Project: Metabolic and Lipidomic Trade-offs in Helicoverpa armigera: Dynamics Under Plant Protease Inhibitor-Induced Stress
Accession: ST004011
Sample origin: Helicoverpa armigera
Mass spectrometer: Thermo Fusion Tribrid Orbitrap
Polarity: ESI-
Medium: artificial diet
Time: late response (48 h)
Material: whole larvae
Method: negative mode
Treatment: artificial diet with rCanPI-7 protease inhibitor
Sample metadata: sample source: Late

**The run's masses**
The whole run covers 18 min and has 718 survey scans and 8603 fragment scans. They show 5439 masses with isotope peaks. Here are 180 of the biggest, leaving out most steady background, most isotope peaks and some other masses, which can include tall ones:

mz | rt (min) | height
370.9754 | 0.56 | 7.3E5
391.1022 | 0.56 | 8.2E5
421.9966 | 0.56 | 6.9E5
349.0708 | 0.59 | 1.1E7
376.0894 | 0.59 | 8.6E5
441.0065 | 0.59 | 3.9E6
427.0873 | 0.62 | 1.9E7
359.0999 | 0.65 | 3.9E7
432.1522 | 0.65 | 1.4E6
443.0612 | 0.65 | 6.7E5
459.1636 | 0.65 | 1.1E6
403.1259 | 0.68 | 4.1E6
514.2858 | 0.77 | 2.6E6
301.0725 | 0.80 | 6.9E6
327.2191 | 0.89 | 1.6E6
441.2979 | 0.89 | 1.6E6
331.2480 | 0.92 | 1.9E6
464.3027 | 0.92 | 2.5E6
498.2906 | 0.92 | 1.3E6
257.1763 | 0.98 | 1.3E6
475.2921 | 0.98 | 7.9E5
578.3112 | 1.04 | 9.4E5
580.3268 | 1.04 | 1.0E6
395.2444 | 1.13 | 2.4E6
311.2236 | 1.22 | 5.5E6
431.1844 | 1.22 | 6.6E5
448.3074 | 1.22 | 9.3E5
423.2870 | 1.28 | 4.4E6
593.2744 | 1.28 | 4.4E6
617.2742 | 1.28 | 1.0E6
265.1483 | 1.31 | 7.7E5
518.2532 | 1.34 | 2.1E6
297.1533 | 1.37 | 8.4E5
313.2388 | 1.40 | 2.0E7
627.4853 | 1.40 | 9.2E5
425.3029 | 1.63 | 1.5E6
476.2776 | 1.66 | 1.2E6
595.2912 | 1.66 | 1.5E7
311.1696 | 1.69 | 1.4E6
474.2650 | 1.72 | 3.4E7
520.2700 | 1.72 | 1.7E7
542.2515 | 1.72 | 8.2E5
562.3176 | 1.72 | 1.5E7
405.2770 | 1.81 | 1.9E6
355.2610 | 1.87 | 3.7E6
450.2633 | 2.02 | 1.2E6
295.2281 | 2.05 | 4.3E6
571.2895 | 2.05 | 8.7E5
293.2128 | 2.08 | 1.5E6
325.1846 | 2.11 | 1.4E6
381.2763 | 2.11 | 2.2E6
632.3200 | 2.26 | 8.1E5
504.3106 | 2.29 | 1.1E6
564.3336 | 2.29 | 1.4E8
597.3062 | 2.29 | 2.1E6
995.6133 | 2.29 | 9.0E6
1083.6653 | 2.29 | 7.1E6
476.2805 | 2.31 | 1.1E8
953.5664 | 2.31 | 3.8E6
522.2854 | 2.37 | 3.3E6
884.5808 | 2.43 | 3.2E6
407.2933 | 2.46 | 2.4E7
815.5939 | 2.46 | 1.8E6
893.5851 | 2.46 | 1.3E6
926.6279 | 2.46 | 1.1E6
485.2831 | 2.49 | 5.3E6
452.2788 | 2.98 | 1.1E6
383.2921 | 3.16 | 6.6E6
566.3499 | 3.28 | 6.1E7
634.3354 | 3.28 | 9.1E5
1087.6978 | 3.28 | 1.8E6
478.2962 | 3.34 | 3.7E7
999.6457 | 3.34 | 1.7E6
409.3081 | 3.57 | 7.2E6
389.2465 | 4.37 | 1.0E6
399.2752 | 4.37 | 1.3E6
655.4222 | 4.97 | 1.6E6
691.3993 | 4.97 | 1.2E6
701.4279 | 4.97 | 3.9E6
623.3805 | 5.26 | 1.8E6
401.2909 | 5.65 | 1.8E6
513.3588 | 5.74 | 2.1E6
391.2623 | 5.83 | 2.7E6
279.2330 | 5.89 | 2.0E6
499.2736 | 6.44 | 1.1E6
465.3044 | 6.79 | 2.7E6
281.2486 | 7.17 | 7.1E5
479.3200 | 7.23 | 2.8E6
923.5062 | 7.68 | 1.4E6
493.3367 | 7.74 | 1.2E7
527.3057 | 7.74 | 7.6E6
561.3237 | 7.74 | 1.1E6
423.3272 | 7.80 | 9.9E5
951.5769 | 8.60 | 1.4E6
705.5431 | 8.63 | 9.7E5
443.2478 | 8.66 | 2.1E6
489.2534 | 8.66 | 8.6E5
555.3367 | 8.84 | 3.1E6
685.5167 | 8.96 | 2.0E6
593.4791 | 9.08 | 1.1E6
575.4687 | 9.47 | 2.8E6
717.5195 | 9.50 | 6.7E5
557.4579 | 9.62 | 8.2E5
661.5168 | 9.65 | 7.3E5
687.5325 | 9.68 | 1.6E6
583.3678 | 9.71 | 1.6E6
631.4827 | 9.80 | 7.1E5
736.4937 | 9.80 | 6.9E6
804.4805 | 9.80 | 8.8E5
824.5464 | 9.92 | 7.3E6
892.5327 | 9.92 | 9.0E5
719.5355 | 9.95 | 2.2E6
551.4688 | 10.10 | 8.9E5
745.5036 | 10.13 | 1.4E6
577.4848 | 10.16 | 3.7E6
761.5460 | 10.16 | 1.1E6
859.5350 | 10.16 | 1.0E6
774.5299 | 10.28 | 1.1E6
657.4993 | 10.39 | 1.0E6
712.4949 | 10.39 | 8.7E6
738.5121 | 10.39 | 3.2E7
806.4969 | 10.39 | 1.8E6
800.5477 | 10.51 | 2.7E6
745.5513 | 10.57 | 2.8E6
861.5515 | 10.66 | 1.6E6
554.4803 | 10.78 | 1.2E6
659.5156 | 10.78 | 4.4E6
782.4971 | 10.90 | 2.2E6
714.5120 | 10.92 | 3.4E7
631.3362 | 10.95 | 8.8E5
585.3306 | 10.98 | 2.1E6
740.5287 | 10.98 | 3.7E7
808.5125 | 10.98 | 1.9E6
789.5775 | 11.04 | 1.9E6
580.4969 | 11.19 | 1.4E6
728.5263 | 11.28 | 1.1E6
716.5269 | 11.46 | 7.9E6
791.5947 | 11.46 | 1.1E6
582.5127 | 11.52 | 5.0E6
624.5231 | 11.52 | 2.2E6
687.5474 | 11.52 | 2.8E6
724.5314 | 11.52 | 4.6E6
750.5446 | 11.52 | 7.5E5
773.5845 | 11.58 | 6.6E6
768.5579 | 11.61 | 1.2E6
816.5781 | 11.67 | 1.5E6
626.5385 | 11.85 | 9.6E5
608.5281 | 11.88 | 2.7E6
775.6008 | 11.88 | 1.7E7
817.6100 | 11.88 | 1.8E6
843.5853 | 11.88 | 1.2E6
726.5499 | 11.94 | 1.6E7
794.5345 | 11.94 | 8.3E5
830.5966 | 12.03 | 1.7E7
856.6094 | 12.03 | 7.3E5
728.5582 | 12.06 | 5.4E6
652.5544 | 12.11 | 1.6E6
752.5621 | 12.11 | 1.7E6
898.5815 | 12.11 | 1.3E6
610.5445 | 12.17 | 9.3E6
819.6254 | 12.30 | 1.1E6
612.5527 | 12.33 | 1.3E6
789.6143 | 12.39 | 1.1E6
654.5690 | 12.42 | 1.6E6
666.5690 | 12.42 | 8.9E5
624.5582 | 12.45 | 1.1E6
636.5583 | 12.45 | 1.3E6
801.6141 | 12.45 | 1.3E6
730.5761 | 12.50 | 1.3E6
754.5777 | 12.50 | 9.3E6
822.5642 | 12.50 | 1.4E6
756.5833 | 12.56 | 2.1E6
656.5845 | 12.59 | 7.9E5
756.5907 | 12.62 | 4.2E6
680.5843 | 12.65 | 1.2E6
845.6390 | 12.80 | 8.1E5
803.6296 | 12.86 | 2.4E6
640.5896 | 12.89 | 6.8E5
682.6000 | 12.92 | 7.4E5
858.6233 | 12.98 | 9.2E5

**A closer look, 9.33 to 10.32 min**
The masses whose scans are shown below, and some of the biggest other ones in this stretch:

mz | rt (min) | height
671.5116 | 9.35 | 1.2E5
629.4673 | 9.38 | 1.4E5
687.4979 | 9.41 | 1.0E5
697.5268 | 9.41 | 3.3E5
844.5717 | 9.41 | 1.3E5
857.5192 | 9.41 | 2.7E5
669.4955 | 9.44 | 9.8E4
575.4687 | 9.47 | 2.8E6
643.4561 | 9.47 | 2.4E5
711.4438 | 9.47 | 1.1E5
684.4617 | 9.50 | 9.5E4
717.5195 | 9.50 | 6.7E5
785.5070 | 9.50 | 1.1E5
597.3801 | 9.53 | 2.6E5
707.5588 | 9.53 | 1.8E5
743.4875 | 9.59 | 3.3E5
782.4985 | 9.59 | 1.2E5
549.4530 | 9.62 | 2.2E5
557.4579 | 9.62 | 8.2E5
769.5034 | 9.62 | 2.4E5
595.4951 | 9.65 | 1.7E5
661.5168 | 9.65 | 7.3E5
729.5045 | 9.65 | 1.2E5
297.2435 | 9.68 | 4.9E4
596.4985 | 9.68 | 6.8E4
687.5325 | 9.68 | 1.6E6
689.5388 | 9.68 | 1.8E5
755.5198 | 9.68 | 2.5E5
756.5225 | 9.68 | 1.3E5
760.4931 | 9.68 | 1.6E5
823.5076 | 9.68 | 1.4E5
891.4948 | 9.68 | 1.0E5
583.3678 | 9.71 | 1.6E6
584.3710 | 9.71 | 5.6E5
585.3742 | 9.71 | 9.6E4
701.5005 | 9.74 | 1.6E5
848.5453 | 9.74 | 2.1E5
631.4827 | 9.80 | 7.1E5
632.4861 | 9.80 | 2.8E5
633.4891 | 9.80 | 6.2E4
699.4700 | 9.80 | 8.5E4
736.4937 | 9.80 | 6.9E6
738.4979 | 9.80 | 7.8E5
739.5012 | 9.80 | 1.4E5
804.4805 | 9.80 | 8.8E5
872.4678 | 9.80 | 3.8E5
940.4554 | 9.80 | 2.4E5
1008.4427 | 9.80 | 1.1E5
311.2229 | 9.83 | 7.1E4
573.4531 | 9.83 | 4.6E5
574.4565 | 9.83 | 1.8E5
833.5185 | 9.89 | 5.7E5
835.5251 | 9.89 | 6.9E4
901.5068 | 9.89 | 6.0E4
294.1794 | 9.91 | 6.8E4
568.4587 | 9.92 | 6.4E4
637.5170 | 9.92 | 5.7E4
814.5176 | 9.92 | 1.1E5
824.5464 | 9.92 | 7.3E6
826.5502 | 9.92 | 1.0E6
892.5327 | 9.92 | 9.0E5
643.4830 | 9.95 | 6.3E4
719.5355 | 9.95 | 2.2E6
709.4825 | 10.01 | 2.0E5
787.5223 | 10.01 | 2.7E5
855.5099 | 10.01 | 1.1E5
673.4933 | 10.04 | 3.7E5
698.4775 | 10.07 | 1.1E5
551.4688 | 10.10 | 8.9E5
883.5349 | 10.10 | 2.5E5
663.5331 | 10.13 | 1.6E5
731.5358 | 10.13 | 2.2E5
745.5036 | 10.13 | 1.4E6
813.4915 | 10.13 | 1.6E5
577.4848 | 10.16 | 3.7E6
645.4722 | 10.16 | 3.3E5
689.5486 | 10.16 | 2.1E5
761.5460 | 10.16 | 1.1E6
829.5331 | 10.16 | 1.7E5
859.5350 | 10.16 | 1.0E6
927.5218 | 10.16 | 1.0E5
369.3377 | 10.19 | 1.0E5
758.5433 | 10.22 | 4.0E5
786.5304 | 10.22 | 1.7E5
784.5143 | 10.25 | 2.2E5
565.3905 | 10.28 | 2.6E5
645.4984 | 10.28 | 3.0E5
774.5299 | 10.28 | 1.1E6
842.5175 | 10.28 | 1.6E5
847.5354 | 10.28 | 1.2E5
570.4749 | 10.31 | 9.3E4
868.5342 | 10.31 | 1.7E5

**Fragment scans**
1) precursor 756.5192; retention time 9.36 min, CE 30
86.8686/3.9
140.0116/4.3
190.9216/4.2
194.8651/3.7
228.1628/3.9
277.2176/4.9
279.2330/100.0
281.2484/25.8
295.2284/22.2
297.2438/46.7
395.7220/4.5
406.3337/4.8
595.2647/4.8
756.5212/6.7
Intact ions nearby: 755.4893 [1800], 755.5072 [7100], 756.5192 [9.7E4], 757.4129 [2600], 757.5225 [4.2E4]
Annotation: Likely formula C41H76NO9P ([M-H]-, ion C41H75NO9P-). Class: Glycerophospholipids.

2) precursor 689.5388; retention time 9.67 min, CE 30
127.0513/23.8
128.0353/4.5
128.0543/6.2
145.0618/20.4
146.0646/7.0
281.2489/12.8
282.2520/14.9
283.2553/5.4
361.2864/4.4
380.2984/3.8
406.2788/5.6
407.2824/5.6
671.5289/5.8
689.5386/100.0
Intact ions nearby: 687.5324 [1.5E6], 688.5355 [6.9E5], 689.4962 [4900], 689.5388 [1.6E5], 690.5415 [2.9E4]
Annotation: Neutral losses: H2O to 671.5289. Tentative composition C41H71N2O6-. What was isolated is the M+2 isotope of that ion.

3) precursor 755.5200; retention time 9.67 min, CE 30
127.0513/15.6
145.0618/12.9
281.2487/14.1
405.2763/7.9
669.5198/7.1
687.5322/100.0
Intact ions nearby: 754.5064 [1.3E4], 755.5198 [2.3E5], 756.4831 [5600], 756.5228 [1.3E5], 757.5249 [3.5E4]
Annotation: Likely formula C41H72N2O6 ([M-H+HCOONa]-, ion C42H72N2NaO8-). This ion alone may not settle the call.

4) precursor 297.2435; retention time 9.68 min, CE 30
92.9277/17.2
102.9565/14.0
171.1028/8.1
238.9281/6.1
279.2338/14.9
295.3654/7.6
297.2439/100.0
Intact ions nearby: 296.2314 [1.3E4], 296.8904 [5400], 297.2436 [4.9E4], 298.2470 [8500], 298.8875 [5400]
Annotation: Neutral losses: H2O to 279.2338. Tentative composition C18H33O3-. Possibly formed in the source.

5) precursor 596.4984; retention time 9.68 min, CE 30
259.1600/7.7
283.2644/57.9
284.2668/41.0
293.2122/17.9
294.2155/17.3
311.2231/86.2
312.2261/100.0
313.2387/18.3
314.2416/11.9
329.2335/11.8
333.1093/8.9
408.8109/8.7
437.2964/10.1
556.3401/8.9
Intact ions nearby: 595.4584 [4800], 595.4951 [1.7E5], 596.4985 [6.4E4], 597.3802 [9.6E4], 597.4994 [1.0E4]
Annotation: Tentative composition C36H67O6-. What was isolated is the M+1 isotope of that ion.

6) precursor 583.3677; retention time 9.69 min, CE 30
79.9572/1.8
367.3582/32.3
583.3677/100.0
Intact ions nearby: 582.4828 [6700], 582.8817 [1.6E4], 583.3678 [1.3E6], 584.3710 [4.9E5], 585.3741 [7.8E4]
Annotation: Likely formula C32H56O7S ([M-H]-, ion C32H55O7S-).
Structure candidates for C32H56O7S [M-H]-, most likely first:
CCCCCCCCCCCCCCCCCCCCCCCC(=O)OCCc1ccc(O)c(OS(=O)(=O)O)c1 (in silico) (11%)
CCCCCCCCCCCCCCCCCCCCCCCC(=O)OCCc1ccc(OS(=O)(=O)O)c(O)c1 (in silico) (3%)
none of these (86%)

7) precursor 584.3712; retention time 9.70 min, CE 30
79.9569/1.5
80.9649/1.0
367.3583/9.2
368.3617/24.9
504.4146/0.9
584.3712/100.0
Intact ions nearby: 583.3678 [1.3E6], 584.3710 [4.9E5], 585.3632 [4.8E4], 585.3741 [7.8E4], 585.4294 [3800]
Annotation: Tentative composition C32H55O7S-. What was isolated is the M+1 isotope of that ion.

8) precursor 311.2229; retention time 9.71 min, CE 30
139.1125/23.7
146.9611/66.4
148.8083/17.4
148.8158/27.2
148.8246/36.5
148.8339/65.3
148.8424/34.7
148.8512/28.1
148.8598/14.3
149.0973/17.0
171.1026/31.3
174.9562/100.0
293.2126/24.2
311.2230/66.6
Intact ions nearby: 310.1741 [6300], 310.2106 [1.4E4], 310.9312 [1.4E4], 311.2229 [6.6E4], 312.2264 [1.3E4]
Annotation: Neutral losses: H2O to 293.2126. Tentative composition C18H31O4-. Some main peaks are unassigned, so the spectrum may be mixed.

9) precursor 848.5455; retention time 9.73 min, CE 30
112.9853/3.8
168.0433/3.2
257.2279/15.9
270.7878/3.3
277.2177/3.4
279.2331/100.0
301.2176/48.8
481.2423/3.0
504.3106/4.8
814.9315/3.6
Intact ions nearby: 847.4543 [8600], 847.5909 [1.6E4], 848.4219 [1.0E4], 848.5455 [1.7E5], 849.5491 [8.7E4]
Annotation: Likely formula C46H78NO8P ([M+HCOO]-, ion C47H79NO10P-). Class: Glycerophospholipids.

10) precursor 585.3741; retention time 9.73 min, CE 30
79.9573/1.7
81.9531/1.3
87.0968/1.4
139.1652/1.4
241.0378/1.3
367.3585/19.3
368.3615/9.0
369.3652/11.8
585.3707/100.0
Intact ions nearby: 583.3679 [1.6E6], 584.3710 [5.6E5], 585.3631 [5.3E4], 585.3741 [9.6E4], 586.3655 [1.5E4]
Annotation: Tentative composition C32H55O7S-. What was isolated is the M+2 isotope of that ion.

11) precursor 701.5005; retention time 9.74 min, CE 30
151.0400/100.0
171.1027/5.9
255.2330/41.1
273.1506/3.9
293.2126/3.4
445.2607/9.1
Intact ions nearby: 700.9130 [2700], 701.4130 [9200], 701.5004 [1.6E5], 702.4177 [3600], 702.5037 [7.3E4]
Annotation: Formula candidates: C42H69O8-, score 0.60; C34H75N2O8P2-, score 0.18. If right, neutral C42H70O8, [M-H]-.

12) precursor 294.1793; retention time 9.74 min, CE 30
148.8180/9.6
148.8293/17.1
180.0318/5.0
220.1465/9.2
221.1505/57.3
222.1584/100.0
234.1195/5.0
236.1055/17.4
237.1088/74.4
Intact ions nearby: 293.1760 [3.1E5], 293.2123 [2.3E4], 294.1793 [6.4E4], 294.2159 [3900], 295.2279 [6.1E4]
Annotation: Ion formula C17H25O4-; adduct and structure open. What was isolated is the M+1 isotope of that ion.

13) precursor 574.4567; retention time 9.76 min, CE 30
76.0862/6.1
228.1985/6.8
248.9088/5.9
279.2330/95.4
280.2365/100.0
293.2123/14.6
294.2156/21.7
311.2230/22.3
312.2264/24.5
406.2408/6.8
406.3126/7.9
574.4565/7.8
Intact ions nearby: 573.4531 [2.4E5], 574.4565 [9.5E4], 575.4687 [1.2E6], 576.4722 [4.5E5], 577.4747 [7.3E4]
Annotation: Ion formula C36H61O5-; adduct and structure open. What was isolated is the M+1 isotope of that ion.

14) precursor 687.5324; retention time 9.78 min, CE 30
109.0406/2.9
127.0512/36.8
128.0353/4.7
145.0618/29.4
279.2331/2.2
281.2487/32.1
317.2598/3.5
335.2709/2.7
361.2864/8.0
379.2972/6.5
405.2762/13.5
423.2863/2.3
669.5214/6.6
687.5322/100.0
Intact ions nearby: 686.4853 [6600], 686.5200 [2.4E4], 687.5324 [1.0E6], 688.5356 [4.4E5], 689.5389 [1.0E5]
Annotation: Comes out with scan 3, and together they fit one molecule, C41H72N2O6, as [M-H+HCOONa]- there and [M-H]- here. So this ion is probably C41H71N2O6-.

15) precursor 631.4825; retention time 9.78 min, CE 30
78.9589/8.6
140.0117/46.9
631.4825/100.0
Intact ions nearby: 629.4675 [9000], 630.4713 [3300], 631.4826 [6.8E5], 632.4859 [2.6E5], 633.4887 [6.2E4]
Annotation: Lipid PE-Cer 32:1;O2 (C34H69N2O6P, [M-H]-); chains and positions are not fixed.

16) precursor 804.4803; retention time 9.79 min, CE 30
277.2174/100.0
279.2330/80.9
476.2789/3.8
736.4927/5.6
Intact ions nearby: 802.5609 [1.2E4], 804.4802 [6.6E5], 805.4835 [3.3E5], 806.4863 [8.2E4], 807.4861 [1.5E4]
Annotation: Lipid PE 36:5 (C41H72NO8P, [M-H+HCOONa]-); chains and positions are not fixed. This ion alone may not settle the call.

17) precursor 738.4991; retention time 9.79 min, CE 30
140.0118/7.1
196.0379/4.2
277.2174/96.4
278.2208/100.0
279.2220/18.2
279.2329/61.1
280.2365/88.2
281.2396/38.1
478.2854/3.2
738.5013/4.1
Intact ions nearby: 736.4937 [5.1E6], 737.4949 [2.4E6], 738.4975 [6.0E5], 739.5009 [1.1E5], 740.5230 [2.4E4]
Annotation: Ion formula C41H71NO8P-; adduct and structure open. What was isolated is the M+2 isotope of that ion.

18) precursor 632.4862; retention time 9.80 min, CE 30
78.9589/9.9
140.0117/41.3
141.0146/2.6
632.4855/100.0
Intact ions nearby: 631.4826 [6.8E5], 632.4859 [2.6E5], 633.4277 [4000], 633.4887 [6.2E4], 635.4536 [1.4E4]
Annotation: Probably PE-Cer 32:1;O2, C34H69N2O6P, as [M-H]-. What was isolated is the M+1 isotope of that ion.

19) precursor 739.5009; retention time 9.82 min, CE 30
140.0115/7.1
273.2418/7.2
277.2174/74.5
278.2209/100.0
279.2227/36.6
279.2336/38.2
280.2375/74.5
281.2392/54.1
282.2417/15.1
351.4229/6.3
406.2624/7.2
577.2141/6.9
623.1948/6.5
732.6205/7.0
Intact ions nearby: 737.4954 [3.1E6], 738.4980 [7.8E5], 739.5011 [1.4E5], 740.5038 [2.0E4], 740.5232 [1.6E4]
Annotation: Ion formula C38H73N2NaO8P-; adduct and structure open. This ion alone may not settle the call.

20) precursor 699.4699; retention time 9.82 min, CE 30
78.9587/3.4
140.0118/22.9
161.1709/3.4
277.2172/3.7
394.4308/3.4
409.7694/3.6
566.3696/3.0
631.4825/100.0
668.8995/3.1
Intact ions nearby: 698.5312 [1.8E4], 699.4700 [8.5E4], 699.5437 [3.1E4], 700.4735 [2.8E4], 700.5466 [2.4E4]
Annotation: Elutes with scan 15, and the two masses fit one molecule, C34H69N2O6P, as [M-H]- there and [M-H+HCOONa]- here. Probably PE-Cer 32:1;O2, C34H69N2O6P, as [M-H+HCOONa]-. This ion alone may not settle the call.

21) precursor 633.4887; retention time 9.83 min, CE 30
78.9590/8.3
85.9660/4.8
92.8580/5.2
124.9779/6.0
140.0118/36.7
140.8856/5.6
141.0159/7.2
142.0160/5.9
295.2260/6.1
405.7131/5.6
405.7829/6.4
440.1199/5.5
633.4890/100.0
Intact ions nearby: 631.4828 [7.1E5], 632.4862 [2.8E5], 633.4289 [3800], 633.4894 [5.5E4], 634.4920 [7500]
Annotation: Ion formula C34H68N2O6P-; adduct and structure open. What was isolated is the M+2 isotope of that ion.

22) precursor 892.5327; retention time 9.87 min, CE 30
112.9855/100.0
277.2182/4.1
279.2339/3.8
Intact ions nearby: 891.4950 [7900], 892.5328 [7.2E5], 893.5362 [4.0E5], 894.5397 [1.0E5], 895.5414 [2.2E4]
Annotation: Ion formula C46H80NNaO12P-; adduct and structure open. This ion alone may not settle the call.

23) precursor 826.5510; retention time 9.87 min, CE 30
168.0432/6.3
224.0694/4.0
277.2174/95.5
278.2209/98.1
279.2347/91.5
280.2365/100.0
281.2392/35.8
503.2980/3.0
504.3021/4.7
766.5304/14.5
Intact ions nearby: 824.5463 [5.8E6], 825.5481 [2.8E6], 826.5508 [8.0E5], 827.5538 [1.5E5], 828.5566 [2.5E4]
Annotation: Neutral losses: C2H4O2 to 766.5304. Tentative composition C45H79NO10P-. What was isolated is the M+2 isotope of that ion.

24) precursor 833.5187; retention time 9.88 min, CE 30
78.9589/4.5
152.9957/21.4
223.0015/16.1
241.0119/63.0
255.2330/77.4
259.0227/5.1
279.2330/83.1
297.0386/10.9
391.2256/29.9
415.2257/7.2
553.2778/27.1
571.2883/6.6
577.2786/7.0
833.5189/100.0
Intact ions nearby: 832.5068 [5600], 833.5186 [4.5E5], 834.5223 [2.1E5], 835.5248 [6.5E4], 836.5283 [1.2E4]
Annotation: PI 16:0_18:2, C43H79O13P, [M-H]-; phosphatidylinositol by its class-specific fragments. Chain lengths come from the fragments; sn-positions and double-bond positions are open.

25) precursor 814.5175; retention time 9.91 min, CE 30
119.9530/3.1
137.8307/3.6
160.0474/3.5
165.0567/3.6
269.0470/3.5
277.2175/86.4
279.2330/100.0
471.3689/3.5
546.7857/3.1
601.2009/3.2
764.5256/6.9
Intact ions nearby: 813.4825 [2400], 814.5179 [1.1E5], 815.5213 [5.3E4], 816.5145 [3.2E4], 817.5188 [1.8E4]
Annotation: Likely formula C44H78NO8P ([M+Cl]-, ion C44H78ClNO8P-). Class: Glycerophospholipids.

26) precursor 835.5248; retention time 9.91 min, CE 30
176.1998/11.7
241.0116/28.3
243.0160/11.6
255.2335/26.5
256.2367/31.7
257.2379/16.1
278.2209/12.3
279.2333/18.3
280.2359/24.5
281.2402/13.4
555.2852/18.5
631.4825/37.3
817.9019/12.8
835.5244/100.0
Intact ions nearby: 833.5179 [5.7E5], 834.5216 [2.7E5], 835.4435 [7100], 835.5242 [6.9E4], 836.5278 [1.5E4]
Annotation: Lipid PI 34:2 (C43H79O13P, [M-H]-); chains and positions are not fixed. What was isolated is the M+2 isotope of that ion.

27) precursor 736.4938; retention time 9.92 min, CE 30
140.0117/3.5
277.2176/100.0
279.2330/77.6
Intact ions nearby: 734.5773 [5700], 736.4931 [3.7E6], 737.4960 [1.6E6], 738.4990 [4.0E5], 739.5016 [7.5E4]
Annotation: Elutes with scan 16, and the two masses fit one molecule, C41H72NO8P, as [M-H+HCOONa]- there and [M-H]- here. Level 3: PE 18:2_18:3 | C41H72NO8P | [M-H]-.

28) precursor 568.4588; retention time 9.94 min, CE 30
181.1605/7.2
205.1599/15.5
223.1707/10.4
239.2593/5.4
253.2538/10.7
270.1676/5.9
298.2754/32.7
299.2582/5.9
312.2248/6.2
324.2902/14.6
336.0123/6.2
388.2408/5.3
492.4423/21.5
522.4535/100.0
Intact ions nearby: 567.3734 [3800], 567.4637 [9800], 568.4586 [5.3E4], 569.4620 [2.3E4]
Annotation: Ion formula C33H62NO6-; adduct and structure open. Class: Fatty Acyls.

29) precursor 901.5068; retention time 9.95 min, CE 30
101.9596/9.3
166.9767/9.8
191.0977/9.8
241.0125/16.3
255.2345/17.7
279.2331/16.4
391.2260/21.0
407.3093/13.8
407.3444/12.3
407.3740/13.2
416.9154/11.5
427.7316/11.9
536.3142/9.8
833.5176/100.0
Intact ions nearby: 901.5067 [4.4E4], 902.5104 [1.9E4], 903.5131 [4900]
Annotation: Appears at about the same time as scan 24, and the two masses fit one molecule, C43H79O13P, as [M-H]- there and [M-H+HCOONa]- here. So this ion is probably C44H79NaO15P-.

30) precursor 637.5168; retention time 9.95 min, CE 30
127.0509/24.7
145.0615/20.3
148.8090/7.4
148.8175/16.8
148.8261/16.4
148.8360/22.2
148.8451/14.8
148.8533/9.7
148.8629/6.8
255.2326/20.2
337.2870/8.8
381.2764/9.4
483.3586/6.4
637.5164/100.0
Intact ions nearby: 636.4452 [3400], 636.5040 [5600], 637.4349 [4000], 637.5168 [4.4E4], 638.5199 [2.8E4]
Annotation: Ion formula C37H69N2O6-; adduct and structure open. This scan alone may not settle the call.

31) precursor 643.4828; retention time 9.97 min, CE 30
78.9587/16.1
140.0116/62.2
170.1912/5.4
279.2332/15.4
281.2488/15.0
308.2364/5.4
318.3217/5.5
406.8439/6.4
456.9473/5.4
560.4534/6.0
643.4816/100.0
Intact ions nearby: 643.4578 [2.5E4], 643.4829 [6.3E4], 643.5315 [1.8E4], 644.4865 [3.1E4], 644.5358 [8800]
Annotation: Likely formula C35H69N2O6P ([M-H]-, ion C35H68N2O6P-).

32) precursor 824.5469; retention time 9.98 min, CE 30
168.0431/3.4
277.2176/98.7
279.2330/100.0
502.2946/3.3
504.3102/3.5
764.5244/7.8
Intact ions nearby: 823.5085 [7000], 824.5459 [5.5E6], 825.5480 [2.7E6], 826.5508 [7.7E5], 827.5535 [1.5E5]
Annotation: Comes out with scan 25, and the two masses fit one molecule, C44H78NO8P, as [M+Cl]- there and [M+HCOO]- here. PC 18:2_18:3, C44H78NO8P, [M+HCOO]-; phosphatidylcholine by its class-specific fragments.

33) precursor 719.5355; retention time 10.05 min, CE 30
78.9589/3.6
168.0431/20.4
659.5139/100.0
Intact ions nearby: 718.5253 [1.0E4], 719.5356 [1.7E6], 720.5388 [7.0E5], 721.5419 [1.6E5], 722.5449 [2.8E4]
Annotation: Neutral losses: C2H4O2 to 659.5139. Probably SM 32:1;O2, C37H75N2O6P, as [M+HCOO]-.

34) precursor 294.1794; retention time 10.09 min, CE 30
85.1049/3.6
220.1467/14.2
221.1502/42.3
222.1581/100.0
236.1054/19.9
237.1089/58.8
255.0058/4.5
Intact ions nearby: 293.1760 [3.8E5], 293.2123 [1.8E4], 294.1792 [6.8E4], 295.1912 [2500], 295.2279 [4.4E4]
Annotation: Ion formula C17H25O4-; adduct and structure open. What was isolated is the M+1 isotope of that ion.

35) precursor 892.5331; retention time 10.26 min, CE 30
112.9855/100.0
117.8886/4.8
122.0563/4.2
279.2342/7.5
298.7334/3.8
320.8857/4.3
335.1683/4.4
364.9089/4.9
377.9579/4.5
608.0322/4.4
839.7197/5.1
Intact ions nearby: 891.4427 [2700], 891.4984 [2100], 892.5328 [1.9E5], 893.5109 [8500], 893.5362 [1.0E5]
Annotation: This mass peaks at the same time as that of scan 32, and the two masses fit one molecule, C44H78NO8P, as [M+HCOO]- there and [M+HCOO+HCOONa]- here. That would make the ion C46H80NNaO12P-.

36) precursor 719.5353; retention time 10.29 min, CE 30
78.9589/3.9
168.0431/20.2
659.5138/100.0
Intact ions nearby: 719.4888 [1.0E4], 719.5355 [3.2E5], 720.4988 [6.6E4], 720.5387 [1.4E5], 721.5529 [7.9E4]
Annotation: Neutral losses: C2H4O2 to 659.5138. Probably SM 32:1;O2, C37H75N2O6P, as [M+HCOO]-.

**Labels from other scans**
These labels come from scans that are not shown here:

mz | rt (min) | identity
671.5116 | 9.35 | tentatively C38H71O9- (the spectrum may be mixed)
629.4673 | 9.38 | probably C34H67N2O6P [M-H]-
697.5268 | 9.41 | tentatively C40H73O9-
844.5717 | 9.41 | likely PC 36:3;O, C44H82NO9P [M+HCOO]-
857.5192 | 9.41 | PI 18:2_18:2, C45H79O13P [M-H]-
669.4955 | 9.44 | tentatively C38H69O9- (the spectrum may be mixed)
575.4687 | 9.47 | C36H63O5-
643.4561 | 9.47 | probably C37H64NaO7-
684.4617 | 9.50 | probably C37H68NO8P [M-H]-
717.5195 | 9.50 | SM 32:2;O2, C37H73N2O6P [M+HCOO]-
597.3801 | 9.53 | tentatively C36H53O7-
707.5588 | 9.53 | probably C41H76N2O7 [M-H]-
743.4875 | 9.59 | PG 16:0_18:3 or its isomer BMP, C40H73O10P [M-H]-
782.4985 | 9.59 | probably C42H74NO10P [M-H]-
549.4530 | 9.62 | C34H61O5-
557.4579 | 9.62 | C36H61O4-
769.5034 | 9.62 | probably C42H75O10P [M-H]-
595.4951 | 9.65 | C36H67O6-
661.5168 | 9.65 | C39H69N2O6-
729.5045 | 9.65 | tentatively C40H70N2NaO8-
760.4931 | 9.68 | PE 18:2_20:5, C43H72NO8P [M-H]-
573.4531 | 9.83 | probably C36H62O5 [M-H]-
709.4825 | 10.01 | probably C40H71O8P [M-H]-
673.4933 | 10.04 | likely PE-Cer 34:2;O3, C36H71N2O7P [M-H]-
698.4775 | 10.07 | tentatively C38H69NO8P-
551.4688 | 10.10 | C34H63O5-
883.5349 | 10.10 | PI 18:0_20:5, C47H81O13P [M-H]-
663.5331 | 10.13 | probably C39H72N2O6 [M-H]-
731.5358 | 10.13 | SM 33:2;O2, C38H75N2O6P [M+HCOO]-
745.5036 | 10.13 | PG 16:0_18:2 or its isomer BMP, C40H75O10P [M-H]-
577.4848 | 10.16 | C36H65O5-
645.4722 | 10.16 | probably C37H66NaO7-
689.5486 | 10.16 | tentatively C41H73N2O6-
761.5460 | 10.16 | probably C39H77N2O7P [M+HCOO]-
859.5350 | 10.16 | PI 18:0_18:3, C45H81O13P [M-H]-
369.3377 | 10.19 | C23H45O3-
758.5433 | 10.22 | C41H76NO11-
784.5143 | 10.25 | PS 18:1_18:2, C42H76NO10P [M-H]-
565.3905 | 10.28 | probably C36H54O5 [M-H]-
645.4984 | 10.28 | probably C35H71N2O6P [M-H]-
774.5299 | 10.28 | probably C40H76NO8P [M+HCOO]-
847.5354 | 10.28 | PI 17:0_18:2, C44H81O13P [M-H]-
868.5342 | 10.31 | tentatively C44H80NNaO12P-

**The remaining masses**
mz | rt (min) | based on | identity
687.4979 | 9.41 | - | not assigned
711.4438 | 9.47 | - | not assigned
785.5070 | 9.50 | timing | probably [M+HCOO+HCOONa]- of the molecule that gives 717.5195 (SM 32:2;O2)
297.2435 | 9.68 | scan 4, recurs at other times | tentatively C18H33O3- (perhaps background, or a peak's tail)
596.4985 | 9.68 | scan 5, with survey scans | probably an isotope peak of 595.4951
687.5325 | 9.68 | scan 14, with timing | probably [M-H]- of the molecule that gives 755.5198 (C41H72N2O6)
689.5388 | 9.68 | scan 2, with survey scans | probably an isotope peak of 687.5325
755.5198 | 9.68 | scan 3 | probably C41H72N2O6 [M-H+HCOONa]-
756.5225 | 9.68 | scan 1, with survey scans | probably an isotope peak of 755.5198, and not the ion that its scan alone suggests
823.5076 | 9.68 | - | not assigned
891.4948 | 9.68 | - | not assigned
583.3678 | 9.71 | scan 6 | probably C32H56O7S [M-H]-
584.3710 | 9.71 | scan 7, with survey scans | probably an isotope peak of 583.3678
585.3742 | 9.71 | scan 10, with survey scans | probably an isotope peak of 583.3678
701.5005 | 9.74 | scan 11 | not assigned
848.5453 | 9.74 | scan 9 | probably C46H78NO8P [M+HCOO]-
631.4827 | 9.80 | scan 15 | PE-Cer 32:1;O2, C34H69N2O6P [M-H]-
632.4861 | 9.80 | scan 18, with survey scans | probably an isotope peak of 631.4827
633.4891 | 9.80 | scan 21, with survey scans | probably an isotope peak of 631.4827
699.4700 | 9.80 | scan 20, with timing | probably [M-H+HCOONa]- of the molecule that gives 631.4827 (PE-Cer 32:1;O2)
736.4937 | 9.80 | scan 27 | PE 18:2_18:3, C41H72NO8P [M-H]-
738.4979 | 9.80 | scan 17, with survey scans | probably an isotope peak of 736.4937
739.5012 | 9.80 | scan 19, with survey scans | probably an isotope peak of 736.4937, and not the ion that its scan alone suggests
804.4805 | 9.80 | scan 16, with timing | probably [M-H+HCOONa]- of the molecule that gives 736.4937 (PE 18:2_18:3)
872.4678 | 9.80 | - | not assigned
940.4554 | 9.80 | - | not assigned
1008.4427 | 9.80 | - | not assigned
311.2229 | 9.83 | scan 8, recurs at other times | tentatively C18H31O4- (the spectrum may be mixed) (perhaps background, or a peak's tail)
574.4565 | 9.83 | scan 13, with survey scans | probably an isotope peak of 573.4531
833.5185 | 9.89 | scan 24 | PI 16:0_18:2, C43H79O13P [M-H]-
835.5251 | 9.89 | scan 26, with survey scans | probably an isotope peak of 833.5185
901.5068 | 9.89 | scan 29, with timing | probably [M-H+HCOONa]- of the molecule that gives 833.5185 (PI 16:0_18:2)
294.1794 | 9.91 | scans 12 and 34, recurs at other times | perhaps an isotope peak of C17H25O4- (perhaps background, or a peak's tail)
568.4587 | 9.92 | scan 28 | C33H62NO6-
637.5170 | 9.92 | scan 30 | probably C37H69N2O6-
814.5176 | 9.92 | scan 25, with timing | probably [M+Cl]- of the molecule that gives 824.5464 (PC 18:2_18:3)
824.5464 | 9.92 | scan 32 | PC 18:2_18:3, C44H78NO8P [M+HCOO]-
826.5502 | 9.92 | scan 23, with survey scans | probably an isotope peak of 824.5464
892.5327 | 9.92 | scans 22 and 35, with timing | probably [M+HCOO+HCOONa]- of the molecule that gives 824.5464 (PC 18:2_18:3)
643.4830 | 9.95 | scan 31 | probably C35H69N2O6P [M-H]-
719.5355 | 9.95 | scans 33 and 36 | likely SM 32:1;O2, C37H75N2O6P [M+HCOO]-
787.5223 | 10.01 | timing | probably [M+HCOO+HCOONa]- of the molecule that gives 719.5355 (likely SM 32:1;O2)
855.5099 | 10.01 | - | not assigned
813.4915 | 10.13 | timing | probably [M-H+HCOONa]- of the molecule that gives 745.5036 (PG 16:0_18:2 or its isomer BMP)
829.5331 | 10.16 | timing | probably [M+HCOO+HCOONa]- of the molecule that gives 761.5460 (C39H77N2O7P)
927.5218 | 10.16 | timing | probably [M-H+HCOONa]- of the molecule that gives 859.5350 (PI 18:0_18:3)
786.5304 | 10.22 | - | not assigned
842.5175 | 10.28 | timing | probably [M+HCOO+HCOONa]- of the molecule that gives 774.5299 (C40H76NO8P)
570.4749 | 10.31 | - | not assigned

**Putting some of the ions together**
- At 9.50 min, 2 masses probably come from one molecule, SM 32:2;O2 (C37H73N2O6P): 717.5195 [M+HCOO]- and 785.5070 [M+HCOO+HCOONa]-.
- At 9.68 min, 2 masses probably come from one molecule, C41H72N2O6: 755.5198 [M-H+HCOONa]- and 687.5325 [M-H]-.
- At 9.80 min, 2 masses probably come from one molecule, PE 18:2_18:3 (C41H72NO8P): 736.4937 [M-H]- and 804.4805 [M-H+HCOONa]-.
- At 9.80 min, 2 masses probably come from one molecule, PE-Cer 32:1;O2 (C34H69N2O6P): 631.4827 [M-H]- and 699.4700 [M-H+HCOONa]-.
- At 9.89 min, 2 masses probably come from one molecule, PI 16:0_18:2 (C43H79O13P): 833.5185 [M-H]- and 901.5068 [M-H+HCOONa]-.
- At 9.92 min, 3 masses probably come from one molecule, PC 18:2_18:3 (C44H78NO8P): 824.5464 [M+HCOO]-, 814.5176 [M+Cl]- and 892.5327 [M+HCOO+HCOONa]-.
- At 9.95 min, 2 masses probably come from one molecule, likely SM 32:1;O2 (C37H75N2O6P): 719.5355 [M+HCOO]- and 787.5223 [M+HCOO+HCOONa]-.
- At 10.13 min, 2 masses probably come from one molecule, PG 16:0_18:2 or its isomer BMP (C40H75O10P): 745.5036 [M-H]- and 813.4915 [M-H+HCOONa]-.
- At 10.16 min, 2 masses probably come from one molecule, PI 18:0_18:3 (C45H81O13P): 859.5350 [M-H]- and 927.5218 [M-H+HCOONa]-.
- At 10.16 min, 2 masses probably come from one molecule, C39H77N2O7P: 761.5460 [M+HCOO]- and 829.5331 [M+HCOO+HCOONa]-.
- At 10.28 min, 2 masses probably come from one molecule, C40H76NO8P: 774.5299 [M+HCOO]- and 842.5175 [M+HCOO+HCOONa]-.